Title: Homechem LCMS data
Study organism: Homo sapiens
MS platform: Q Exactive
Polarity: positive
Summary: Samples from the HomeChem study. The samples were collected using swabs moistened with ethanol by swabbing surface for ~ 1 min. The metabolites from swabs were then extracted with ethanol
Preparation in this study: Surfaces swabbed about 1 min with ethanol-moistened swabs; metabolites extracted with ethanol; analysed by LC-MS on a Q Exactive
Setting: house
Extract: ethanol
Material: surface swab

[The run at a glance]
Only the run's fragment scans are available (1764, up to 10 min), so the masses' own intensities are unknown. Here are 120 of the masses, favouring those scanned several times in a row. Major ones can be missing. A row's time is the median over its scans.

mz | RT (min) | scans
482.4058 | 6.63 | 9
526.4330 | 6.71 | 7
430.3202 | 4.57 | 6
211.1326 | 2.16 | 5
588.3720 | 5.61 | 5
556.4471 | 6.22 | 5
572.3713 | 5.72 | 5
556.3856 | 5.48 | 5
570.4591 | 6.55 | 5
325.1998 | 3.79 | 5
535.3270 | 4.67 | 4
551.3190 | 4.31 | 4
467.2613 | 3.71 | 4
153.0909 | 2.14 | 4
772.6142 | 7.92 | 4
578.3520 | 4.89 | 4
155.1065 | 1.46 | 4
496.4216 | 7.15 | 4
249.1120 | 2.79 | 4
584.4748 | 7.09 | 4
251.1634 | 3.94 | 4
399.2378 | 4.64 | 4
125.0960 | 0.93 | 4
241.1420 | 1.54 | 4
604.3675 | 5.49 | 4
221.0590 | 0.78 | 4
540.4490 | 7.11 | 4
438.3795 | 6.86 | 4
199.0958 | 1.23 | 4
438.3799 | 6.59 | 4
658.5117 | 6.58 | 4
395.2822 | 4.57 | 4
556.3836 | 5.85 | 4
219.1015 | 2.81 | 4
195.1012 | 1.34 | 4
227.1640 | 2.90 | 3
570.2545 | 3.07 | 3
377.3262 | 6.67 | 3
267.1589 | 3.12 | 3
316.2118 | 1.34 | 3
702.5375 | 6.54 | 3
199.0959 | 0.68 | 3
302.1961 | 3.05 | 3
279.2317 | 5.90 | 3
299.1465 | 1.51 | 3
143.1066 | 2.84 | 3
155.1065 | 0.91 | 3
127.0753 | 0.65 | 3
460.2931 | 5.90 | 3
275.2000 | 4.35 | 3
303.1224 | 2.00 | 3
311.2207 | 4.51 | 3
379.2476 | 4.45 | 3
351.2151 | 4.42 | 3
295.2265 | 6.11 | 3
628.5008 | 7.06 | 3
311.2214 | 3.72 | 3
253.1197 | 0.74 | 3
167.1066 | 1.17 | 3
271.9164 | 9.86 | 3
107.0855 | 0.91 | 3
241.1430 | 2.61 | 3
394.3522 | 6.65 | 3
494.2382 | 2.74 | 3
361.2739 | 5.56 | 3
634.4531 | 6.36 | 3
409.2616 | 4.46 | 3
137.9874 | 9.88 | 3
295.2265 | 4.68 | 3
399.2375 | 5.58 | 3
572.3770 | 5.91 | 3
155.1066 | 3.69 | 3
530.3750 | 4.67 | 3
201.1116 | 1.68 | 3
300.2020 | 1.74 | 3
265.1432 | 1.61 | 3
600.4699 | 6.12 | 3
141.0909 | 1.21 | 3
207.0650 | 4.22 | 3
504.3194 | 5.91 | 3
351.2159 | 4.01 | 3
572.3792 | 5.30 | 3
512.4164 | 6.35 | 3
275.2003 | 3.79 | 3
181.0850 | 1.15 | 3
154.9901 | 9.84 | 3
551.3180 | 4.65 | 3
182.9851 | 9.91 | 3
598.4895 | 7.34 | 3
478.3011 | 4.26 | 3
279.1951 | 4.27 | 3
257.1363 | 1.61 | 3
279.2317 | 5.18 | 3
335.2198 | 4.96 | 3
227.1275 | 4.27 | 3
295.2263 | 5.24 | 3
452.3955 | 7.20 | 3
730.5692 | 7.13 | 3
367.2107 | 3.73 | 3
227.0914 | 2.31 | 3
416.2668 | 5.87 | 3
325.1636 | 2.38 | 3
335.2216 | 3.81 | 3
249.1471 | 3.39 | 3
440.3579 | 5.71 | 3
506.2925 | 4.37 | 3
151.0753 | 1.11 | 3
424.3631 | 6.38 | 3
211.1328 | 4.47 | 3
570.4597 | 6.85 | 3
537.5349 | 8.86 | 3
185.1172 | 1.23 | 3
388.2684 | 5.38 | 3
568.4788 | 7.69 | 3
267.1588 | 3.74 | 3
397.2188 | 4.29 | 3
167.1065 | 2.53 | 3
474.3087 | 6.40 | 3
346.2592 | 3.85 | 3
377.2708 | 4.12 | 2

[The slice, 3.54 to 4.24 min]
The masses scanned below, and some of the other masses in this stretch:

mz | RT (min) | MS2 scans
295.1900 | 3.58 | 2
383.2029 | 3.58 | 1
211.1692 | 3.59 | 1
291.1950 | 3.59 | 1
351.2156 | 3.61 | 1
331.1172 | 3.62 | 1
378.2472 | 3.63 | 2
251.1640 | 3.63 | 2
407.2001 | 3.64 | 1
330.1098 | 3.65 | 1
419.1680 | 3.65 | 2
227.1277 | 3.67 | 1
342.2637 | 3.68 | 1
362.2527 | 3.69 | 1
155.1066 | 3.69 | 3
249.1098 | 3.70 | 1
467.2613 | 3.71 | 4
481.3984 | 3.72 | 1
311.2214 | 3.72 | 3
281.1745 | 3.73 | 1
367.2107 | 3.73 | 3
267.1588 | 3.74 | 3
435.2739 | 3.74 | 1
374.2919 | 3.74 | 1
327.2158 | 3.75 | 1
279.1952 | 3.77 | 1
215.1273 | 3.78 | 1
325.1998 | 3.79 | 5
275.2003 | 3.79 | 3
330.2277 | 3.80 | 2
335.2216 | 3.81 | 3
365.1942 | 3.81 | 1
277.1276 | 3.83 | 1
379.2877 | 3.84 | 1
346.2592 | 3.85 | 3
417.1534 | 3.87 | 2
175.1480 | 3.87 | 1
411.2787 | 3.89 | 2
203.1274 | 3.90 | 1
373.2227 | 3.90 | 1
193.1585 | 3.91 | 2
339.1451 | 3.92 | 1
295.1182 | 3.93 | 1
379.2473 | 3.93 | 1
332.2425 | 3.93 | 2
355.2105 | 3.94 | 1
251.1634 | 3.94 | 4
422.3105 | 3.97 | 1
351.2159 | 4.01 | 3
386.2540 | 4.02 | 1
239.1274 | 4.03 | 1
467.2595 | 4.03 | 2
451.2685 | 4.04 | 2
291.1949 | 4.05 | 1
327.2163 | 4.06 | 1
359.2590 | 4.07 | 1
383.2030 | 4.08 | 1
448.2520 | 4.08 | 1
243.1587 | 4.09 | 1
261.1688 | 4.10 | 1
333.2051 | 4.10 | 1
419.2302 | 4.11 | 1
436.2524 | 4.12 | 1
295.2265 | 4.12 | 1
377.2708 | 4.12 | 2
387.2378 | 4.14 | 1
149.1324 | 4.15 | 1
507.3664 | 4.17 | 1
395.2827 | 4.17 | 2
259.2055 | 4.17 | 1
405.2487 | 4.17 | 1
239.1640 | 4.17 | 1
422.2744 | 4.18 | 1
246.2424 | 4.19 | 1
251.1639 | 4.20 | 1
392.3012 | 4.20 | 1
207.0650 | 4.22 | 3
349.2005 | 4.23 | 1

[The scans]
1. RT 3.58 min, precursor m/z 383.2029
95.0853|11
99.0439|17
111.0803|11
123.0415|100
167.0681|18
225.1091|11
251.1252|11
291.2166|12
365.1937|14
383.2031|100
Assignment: Best ion formula, uncertain: C18H32NaO7+. Estimated probability 0.61.
Annotated peaks: m/z 95.0853 C7H11+; m/z 99.0439 C5H7O2+; m/z 111.0803 C7H11O+; m/z 123.0415 C5H8NaO2+; m/z 167.0681 C7H12NaO3+; m/z 225.1091 C10H18NaO4+; m/z 251.1252 C12H20NaO4+; m/z 291.2166 C15H31O5+ (loss of C3HNaO2); m/z 365.1937 C18H30NaO6+ (loss of H2O); m/z 383.2031 precursor

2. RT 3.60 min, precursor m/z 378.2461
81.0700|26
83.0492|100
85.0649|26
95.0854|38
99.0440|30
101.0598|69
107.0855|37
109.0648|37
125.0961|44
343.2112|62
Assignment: Small ions: 125.0961 C8H13O+, 109.0648 C7H9O+, 107.0855 C8H11+, 101.0598 C5H9O2+, 99.0440 C5H7O2+, 95.0854 C7H11+, 85.0649 C5H9O+, 83.0492 C5H7O+, 81.0700 C6H9+. No confident formula. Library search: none.

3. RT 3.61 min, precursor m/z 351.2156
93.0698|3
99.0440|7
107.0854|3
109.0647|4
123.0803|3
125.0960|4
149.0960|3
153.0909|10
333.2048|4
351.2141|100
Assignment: Precursor loses H2O to 333.2048. Formula candidates: C20H31O5+ 0.90. Under C20H31O5+: peaks explained: 333.2048 C20H29O4+, 153.0909 C9H13O2+, 149.0960 C10H13O+, 125.0960 C8H13O+, 123.0803 C8H11O+, 109.0647 C7H9O+, 107.0854 C8H11+, 99.0440 C5H7O2+, 93.0698 C7H9+. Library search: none.

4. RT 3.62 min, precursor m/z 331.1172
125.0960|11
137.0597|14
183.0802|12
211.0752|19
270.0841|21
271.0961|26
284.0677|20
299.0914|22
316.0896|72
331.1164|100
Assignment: Ion C18H19O6+, likely [M+H]+ of C18H18O6; structure open. Estimated probability 0.80.
Annotated peaks: m/z 125.0960 C8H13O+; m/z 137.0597 C8H9O2+; m/z 183.0802 C13H11O+; m/z 211.0752 C14H11O2+; m/z 271.0961 C16H15O4+ (loss of C2H4O2); m/z 284.0677 C16H12O5+•; m/z 299.0914 C17H15O5+ (loss of CH4O); m/z 331.1164 precursor

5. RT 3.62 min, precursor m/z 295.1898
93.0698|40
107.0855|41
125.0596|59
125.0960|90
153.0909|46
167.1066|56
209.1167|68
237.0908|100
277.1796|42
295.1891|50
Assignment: Ion formula C17H27O4+; adduct and structure open. Estimated probability 0.97.
Annotated peaks: m/z 93.0698 C7H9+; m/z 107.0855 C8H11+; m/z 125.0596 C7H9O2+; m/z 125.0960 C8H13O+; m/z 153.0909 C9H13O2+; m/z 167.1066 C10H15O2+; m/z 209.1167 C12H17O3+ (loss of C5H10O); m/z 277.1796 C17H25O3+ (loss of H2O); m/z 295.1891 precursor

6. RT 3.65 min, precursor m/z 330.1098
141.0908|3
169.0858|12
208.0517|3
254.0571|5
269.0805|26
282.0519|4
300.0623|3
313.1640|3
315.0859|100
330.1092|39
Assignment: Likely metal adduct ion. Estimated probability 0.59.

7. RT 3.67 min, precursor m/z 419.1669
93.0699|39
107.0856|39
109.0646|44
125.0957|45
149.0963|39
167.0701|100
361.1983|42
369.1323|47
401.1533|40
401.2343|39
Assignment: Best ion formula, uncertain: C20H28NaO8+. This scan alone may not settle the call. Estimated probability 0.81.
Annotated peaks: m/z 93.0699 C7H9+; m/z 107.0856 C8H11+; m/z 109.0646 C7H9O+; m/z 125.0957 C8H13O+; m/z 149.0963 C10H13O+; m/z 167.0701 C9H11O3+

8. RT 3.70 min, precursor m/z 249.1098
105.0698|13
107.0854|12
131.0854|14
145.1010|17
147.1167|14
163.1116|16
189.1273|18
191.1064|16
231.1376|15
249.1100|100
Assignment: Ion C12H18NaO4+, likely [M+Na]+ of C12H18O4; structure open. Another ion of the same compound would help confirm this. Estimated probability 0.79.
Annotated peaks: m/z 105.0698 C8H9+; m/z 107.0854 C8H11+; m/z 131.0854 C10H11+; m/z 145.1010 C11H13+; m/z 147.1167 C11H15+; m/z 163.1116 C11H15O+ (loss of CH3NaO3); m/z 191.1064 C12H15O2+; m/z 249.1100 precursor

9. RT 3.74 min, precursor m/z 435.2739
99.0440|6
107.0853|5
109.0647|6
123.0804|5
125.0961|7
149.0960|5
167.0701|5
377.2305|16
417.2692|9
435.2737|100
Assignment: Small ions: 149.0960 C10H13O+, 125.0961 C8H13O+, 123.0804 C8H11O+, 109.0647 C7H9O+, 107.0853 C8H11+, 99.0440 C5H7O2+. No confident formula. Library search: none.

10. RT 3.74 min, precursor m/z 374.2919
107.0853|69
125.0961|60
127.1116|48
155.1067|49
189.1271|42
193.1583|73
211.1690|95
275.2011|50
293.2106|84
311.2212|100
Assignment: Small ions: 155.1067 C9H15O2+, 127.1116 C8H15O+, 125.0961 C8H13O+, 107.0853 C8H11+. No confident formula. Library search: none.

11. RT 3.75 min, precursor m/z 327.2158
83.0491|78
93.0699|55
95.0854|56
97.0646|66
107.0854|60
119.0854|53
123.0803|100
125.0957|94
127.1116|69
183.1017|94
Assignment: Ion C18H31O5+, likely [M+H]+ of C18H30O5; structure open. Estimated probability 0.78.
Annotated peaks: m/z 83.0491 C5H7O+; m/z 93.0699 C7H9+; m/z 95.0854 C7H11+; m/z 97.0646 C6H9O+; m/z 107.0854 C8H11+; m/z 119.0854 C9H11+; m/z 123.0803 C8H11O+; m/z 125.0957 C8H13O+; m/z 127.1116 C8H15O+; m/z 183.1017 C10H15O3+

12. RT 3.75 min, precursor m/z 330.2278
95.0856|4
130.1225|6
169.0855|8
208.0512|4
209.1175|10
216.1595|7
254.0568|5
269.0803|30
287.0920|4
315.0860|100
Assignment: Ion formula C17H32NO5+; adduct and structure open. This scan alone may not settle the call. Much of the strong signal is not assigned to this ion.

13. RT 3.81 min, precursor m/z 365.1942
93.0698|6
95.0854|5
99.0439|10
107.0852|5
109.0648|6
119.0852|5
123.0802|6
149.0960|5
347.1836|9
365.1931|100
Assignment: Precursor loses H2O to 347.1836. Small ions: 149.0960 C10H13O+, 123.0802 C8H11O+, 119.0852 C9H11+, 109.0648 C7H9O+, 107.0852 C8H11+, 99.0439 C5H7O2+, 95.0854 C7H11+, 93.0698 C7H9+. Formula candidates: C18H30NaO6+ 0.30. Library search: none. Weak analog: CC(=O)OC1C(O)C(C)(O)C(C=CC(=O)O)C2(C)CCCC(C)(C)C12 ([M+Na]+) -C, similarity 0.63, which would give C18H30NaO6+.

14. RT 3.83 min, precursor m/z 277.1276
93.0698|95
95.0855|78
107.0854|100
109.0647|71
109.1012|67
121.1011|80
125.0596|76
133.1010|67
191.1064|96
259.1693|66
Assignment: [M+H]+ of C12H20O7, probably Triethyl citrate, CCOC(=O)CC(O)(CC(=O)OCC)C(=O)OCC. This scan alone may not settle the call. Estimated probability 0.73.
Structure candidates for C12H20O7 [M+H]+, most likely first: Triethyl citrate, CCOC(=O)CC(O)(CC(=O)OCC)C(=O)OCC, p=73%; diethyl 3-hydroxy-3-(2-methoxyacetyl)pentanedioate, CCOC(=O)CC(O)(CC(=O)OCC)C(=O)COC, p=3%; not listed, p=24%
Annotated peaks: m/z 93.0698 C7H9+; m/z 95.0855 C7H11+; m/z 107.0854 C8H11+; m/z 109.0647 C7H9O+; m/z 109.1012 C8H13+; m/z 121.1011 C9H13+; m/z 125.0596 C7H9O2+; m/z 133.1010 C10H13+

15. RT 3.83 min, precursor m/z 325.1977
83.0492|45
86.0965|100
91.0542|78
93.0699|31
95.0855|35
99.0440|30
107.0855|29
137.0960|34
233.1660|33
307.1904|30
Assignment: Small ions: 107.0855 C8H11+, 99.0440 C5H7O2+, 95.0855 C7H11+, 93.0699 C7H9+, 91.0542 C7H7+, 86.0965 C5H12N+, 83.0492 C5H7O+. No confident formula. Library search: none.

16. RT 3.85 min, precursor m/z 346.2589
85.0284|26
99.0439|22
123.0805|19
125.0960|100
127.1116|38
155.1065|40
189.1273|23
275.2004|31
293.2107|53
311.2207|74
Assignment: Ion C18H36NO5+, likely [M+NH4]+ of C18H32O5; structure open. Estimated probability 0.88.
Annotated peaks: m/z 85.0284 C4H5O2+; m/z 99.0439 C5H7O2+; m/z 123.0805 C8H11O+; m/z 125.0960 C8H13O+; m/z 127.1116 C8H15O+; m/z 155.1065 C9H15O2+; m/z 189.1273 C13H17O+; m/z 275.2004 C18H27O2+; m/z 293.2107 C18H29O3+ (loss of 2 H2O + NH3); m/z 311.2207 C18H31O4+ (loss of H2O + NH3)

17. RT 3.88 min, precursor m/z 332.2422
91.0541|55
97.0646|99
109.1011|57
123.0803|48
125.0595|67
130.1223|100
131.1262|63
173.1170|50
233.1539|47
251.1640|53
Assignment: Best ion formula, uncertain: C17H34NO5+. This scan alone may not settle the call. Estimated probability 0.78.
Annotated peaks: m/z 91.0541 C7H7+; m/z 97.0646 C6H9O+; m/z 109.1011 C8H13+; m/z 123.0803 C8H11O+; m/z 125.0595 C7H9O2+; m/z 130.1223 C7H16NO+; m/z 173.1170 C9H17O3+; m/z 233.1539 C15H21O2+; m/z 251.1640 C15H23O3+

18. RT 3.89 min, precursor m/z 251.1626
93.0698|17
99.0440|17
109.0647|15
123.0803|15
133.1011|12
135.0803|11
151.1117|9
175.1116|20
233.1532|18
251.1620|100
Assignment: Precursor loses H2O to 233.1532. Small ions: 151.1117 C10H15O+, 135.0803 C9H11O+, 133.1011 C10H13+, 123.0803 C8H11O+, 109.0647 C7H9O+, 99.0440 C5H7O2+, 93.0698 C7H9+. No confident formula. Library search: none.

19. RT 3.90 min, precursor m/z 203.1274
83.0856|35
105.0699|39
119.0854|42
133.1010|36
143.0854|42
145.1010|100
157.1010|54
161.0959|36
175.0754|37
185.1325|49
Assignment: Best ion formula, uncertain: C10H19O4+. This scan alone may not settle the call.

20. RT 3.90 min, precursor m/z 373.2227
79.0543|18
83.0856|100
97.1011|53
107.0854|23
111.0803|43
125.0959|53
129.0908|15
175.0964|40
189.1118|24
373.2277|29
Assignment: Best ion formula, uncertain: C19H33O7+. This scan alone may not settle the call. Estimated probability 0.85.
Annotated peaks: m/z 79.0543 C6H7+; m/z 83.0856 C6H11+; m/z 97.1011 C7H13+; m/z 107.0854 C8H11+; m/z 111.0803 C7H11O+; m/z 125.0959 C8H13O+; m/z 129.0908 C7H13O2+; m/z 175.0964 C8H15O4+; m/z 189.1118 C9H17O4+

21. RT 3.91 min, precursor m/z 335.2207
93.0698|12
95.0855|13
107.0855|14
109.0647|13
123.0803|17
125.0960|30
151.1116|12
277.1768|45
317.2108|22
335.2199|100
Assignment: Best ion formula, uncertain: C20H31O4+. This scan alone may not settle the call. Estimated probability 0.88.
Annotated peaks: m/z 93.0698 C7H9+; m/z 95.0855 C7H11+; m/z 107.0855 C8H11+; m/z 109.0647 C7H9O+; m/z 123.0803 C8H11O+; m/z 125.0960 C8H13O+; m/z 151.1116 C10H15O+; m/z 317.2108 C20H29O3+ (loss of H2O); m/z 335.2199 precursor

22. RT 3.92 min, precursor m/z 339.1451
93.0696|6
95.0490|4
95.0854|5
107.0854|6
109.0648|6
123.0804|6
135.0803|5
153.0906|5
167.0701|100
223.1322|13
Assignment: Small ions: 123.0804 C8H11O+, 109.0648 C7H9O+, 107.0854 C8H11+, 95.0854 C7H11+, 93.0696 C7H9+. No confident formula. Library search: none.

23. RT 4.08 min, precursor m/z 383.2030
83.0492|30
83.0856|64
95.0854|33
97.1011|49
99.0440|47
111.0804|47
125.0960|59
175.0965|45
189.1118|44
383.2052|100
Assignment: Best ion formula, uncertain: C18H32NaO7+. Another ion of the same compound would help confirm this. Estimated probability 0.62.
Annotated peaks: m/z 83.0492 C5H7O+; m/z 83.0856 C6H11+; m/z 95.0854 C7H11+; m/z 97.1011 C7H13+; m/z 99.0440 C5H7O2+; m/z 111.0804 C7H11O+; m/z 125.0960 C8H13O+; m/z 175.0965 C8H15O4+; m/z 189.1118 C9H17O4+; m/z 383.2052 precursor

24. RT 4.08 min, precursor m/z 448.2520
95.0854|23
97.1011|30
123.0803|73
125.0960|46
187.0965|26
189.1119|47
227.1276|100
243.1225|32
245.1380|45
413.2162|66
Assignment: Best ion formula, uncertain: C21H38NO9+.
Annotated peaks: m/z 95.0854 C7H11+; m/z 97.1011 C7H13+; m/z 123.0803 C8H11O+; m/z 125.0960 C8H13O+; m/z 187.0965 C9H15O4+; m/z 189.1119 C9H17O4+; m/z 227.1276 C12H19O4+; m/z 243.1225 C12H19O5+; m/z 245.1380 C12H21O5+; m/z 413.2162 C21H33O8+ (loss of H2O + NH3)

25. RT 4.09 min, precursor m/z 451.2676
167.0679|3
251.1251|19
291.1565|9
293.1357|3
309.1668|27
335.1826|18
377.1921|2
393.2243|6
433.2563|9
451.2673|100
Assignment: Precursor loses H2O to 433.2563. No confident formula. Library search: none.

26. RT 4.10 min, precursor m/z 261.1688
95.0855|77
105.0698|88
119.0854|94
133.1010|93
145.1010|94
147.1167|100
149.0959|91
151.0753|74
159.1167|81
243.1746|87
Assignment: Ion C13H25O5+, likely [M+H]+ of C13H24O5; structure open. This scan alone may not settle the call. Estimated probability 0.88.
Structure candidates for C13H24O5 [M+H]+, most likely first: CCOC(=O)CCCCC(O)CCC(=O)OCC (in silico), p=10%; not listed, p=90%
Annotated peaks: m/z 95.0855 C7H11+; m/z 105.0698 C8H9+; m/z 119.0854 C9H11+; m/z 133.1010 C10H13+; m/z 145.1010 C11H13+; m/z 147.1167 C11H15+; m/z 149.0959 C10H13O+; m/z 159.1167 C12H15+

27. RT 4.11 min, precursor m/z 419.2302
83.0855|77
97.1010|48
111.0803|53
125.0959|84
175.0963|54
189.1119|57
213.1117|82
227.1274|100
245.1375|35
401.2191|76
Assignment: Precursor loses H2O to 401.2191. Small ions: 125.0959 C8H13O+, 111.0803 C7H11O+, 97.1010 C7H13+, 83.0855 C6H11+. Formula candidates: C19H36N2O6P+ 0.13. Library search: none.

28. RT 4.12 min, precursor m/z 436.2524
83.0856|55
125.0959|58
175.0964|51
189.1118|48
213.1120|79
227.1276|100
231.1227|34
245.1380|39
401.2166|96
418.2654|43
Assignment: Best ion formula, uncertain: C20H38NO9+.
Annotated peaks: m/z 83.0856 C6H11+; m/z 125.0959 C8H13O+; m/z 175.0964 C8H15O4+; m/z 189.1118 C9H17O4+; m/z 213.1120 C11H17O4+; m/z 227.1276 C12H19O4+; m/z 231.1227 C11H19O5+; m/z 245.1380 C12H21O5+; m/z 401.2166 C20H33O8+ (loss of H2O + NH3)

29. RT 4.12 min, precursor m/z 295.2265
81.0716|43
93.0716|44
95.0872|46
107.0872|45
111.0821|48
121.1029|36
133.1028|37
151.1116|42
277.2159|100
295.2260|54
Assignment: Ion formula C18H31O3+; adduct and structure open. This scan alone may not settle the call. Much of the strong signal is not assigned to this ion.

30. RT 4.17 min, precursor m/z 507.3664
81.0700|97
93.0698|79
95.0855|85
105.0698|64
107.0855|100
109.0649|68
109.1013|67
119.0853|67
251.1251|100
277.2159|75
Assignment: Ion C30H51O6+, likely [M+H]+ of C30H50O6; structure open. Estimated probability 0.82.
Annotated peaks: m/z 81.0700 C6H9+; m/z 93.0698 C7H9+; m/z 95.0855 C7H11+; m/z 105.0698 C8H9+; m/z 107.0855 C8H11+; m/z 109.0649 C7H9O+; m/z 109.1013 C8H13+; m/z 119.0853 C9H11+; m/z 277.2159 C18H29O2+

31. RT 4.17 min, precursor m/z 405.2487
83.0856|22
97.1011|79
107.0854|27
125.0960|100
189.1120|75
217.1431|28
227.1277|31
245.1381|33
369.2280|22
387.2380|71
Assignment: Best ion formula, uncertain: C20H37O8+.
Annotated peaks: m/z 83.0856 C6H11+; m/z 97.1011 C7H13+; m/z 107.0854 C8H11+; m/z 125.0960 C8H13O+; m/z 189.1120 C9H17O4+; m/z 217.1431 C11H21O4+; m/z 227.1277 C12H19O4+; m/z 245.1381 C12H21O5+; m/z 369.2280 C20H33O6+ (loss of 2 H2O); m/z 387.2380 C20H35O7+ (loss of H2O)

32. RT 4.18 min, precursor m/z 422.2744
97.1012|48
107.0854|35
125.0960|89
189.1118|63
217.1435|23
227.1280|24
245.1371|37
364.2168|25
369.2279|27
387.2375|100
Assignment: Best ion formula, uncertain: C20H40NO8+.
Annotated peaks: m/z 97.1012 C7H13+; m/z 107.0854 C8H11+; m/z 125.0960 C8H13O+; m/z 189.1118 C9H17O4+; m/z 217.1435 C11H21O4+; m/z 227.1280 C12H19O4+; m/z 369.2279 C20H33O6+ (loss of 2 H2O + NH3); m/z 387.2375 C20H35O7+ (loss of H2O + NH3)

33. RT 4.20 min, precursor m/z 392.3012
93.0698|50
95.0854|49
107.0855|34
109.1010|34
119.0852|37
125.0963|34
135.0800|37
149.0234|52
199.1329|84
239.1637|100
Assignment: Small ions: 135.0800 C9H11O+, 125.0963 C8H13O+, 119.0852 C9H11+, 109.1010 C8H13+, 107.0855 C8H11+, 95.0854 C7H11+, 93.0698 C7H9+. No confident formula. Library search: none.

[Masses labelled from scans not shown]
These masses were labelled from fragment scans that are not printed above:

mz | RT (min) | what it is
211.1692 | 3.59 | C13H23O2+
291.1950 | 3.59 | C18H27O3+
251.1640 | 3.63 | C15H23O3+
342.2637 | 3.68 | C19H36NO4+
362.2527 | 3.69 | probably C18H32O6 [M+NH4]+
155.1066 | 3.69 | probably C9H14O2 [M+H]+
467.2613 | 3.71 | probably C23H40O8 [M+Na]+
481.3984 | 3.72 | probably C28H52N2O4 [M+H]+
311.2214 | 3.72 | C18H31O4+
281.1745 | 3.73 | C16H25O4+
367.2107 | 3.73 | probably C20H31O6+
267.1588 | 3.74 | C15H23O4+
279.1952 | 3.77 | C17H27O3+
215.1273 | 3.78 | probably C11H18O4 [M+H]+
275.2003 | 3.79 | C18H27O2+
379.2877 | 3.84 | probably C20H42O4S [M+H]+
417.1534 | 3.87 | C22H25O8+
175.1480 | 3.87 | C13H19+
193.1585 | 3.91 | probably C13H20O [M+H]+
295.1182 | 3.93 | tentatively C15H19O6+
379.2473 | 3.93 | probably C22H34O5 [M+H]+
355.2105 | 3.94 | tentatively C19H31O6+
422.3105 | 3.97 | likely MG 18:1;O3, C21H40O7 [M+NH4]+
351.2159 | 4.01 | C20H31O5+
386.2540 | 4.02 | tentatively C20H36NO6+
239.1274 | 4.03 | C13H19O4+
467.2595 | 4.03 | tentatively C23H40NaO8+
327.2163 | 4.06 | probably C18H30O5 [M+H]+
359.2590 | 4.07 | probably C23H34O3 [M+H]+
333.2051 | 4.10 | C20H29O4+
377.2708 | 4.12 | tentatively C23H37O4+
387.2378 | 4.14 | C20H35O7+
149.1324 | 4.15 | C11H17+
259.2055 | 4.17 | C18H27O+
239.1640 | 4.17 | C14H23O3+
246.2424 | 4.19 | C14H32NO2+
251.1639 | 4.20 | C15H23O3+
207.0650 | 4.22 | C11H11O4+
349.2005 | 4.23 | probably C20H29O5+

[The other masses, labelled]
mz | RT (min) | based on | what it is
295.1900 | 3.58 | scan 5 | C17H27O4+
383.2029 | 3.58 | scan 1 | tentatively C18H32NaO7+
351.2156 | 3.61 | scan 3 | unknown
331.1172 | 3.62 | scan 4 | probably C18H18O6 [M+H]+
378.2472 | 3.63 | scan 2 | unknown
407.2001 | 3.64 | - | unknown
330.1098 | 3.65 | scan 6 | probably a metal adduct ion
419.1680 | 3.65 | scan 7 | tentatively C20H28NaO8+
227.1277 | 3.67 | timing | probably [M+H]+ of the molecule that gives 249.1098 (C12H18O4)
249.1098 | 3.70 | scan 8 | probably C12H18O4 [M+Na]+
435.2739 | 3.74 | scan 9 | unknown
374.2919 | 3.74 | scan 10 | unknown
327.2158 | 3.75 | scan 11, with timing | probably [M+H-H2O]+ of the molecule that gives 362.2527 (C18H32O6)
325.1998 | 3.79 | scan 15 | unknown
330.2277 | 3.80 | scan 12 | probably C17H32NO5+ (the spectrum may be mixed)
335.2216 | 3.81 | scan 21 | tentatively C20H31O4+
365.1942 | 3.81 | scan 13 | unknown
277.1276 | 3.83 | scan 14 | likely Triethyl citrate, C12H20O7 [M+H]+, usually a lab contaminant
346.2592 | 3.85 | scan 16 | probably C18H32O5 [M+NH4]+
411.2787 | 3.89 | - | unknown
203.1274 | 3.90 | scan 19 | tentatively C10H19O4+
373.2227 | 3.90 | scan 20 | tentatively C19H33O7+
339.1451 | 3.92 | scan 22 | unknown
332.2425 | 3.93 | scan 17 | tentatively C17H34NO5+
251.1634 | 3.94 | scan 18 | unknown
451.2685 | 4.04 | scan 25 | unknown
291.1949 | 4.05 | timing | probably [M+H-2H2O]+ of the molecule that gives 327.2163 (C18H30O5)
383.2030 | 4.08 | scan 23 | tentatively C18H32NaO7+
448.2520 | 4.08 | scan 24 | tentatively C21H38NO9+
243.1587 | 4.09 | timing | probably [M+H-H2O]+ of the molecule that gives 261.1688 (C13H24O5)
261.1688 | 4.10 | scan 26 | probably C13H24O5 [M+H]+
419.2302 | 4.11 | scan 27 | unknown
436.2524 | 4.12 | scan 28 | tentatively C20H38NO9+
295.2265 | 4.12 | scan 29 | probably C18H31O3+ (the spectrum may be mixed)
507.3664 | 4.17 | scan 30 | probably C30H50O6 [M+H]+
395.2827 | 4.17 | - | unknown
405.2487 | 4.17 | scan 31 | tentatively C20H37O8+
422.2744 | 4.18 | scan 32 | tentatively C20H40NO8+
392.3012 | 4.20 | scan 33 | unknown

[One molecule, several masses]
- At 3.69 min, 2 masses probably come from one molecule, C18H32O6: 362.2527 [M+NH4]+ and 327.2158 [M+H-H2O]+.
- At 3.70 min, 2 masses probably come from one molecule, C12H18O4: 249.1098 [M+Na]+ and 227.1277 [M+H]+.
- At 4.06 min, 2 masses probably come from one molecule, C18H30O5: 327.2163 [M+H]+ and 291.1949 [M+H-2H2O]+.
- At 4.10 min, 2 masses probably come from one molecule, C13H24O5: 261.1688 [M+H]+ and 243.1587 [M+H-H2O]+.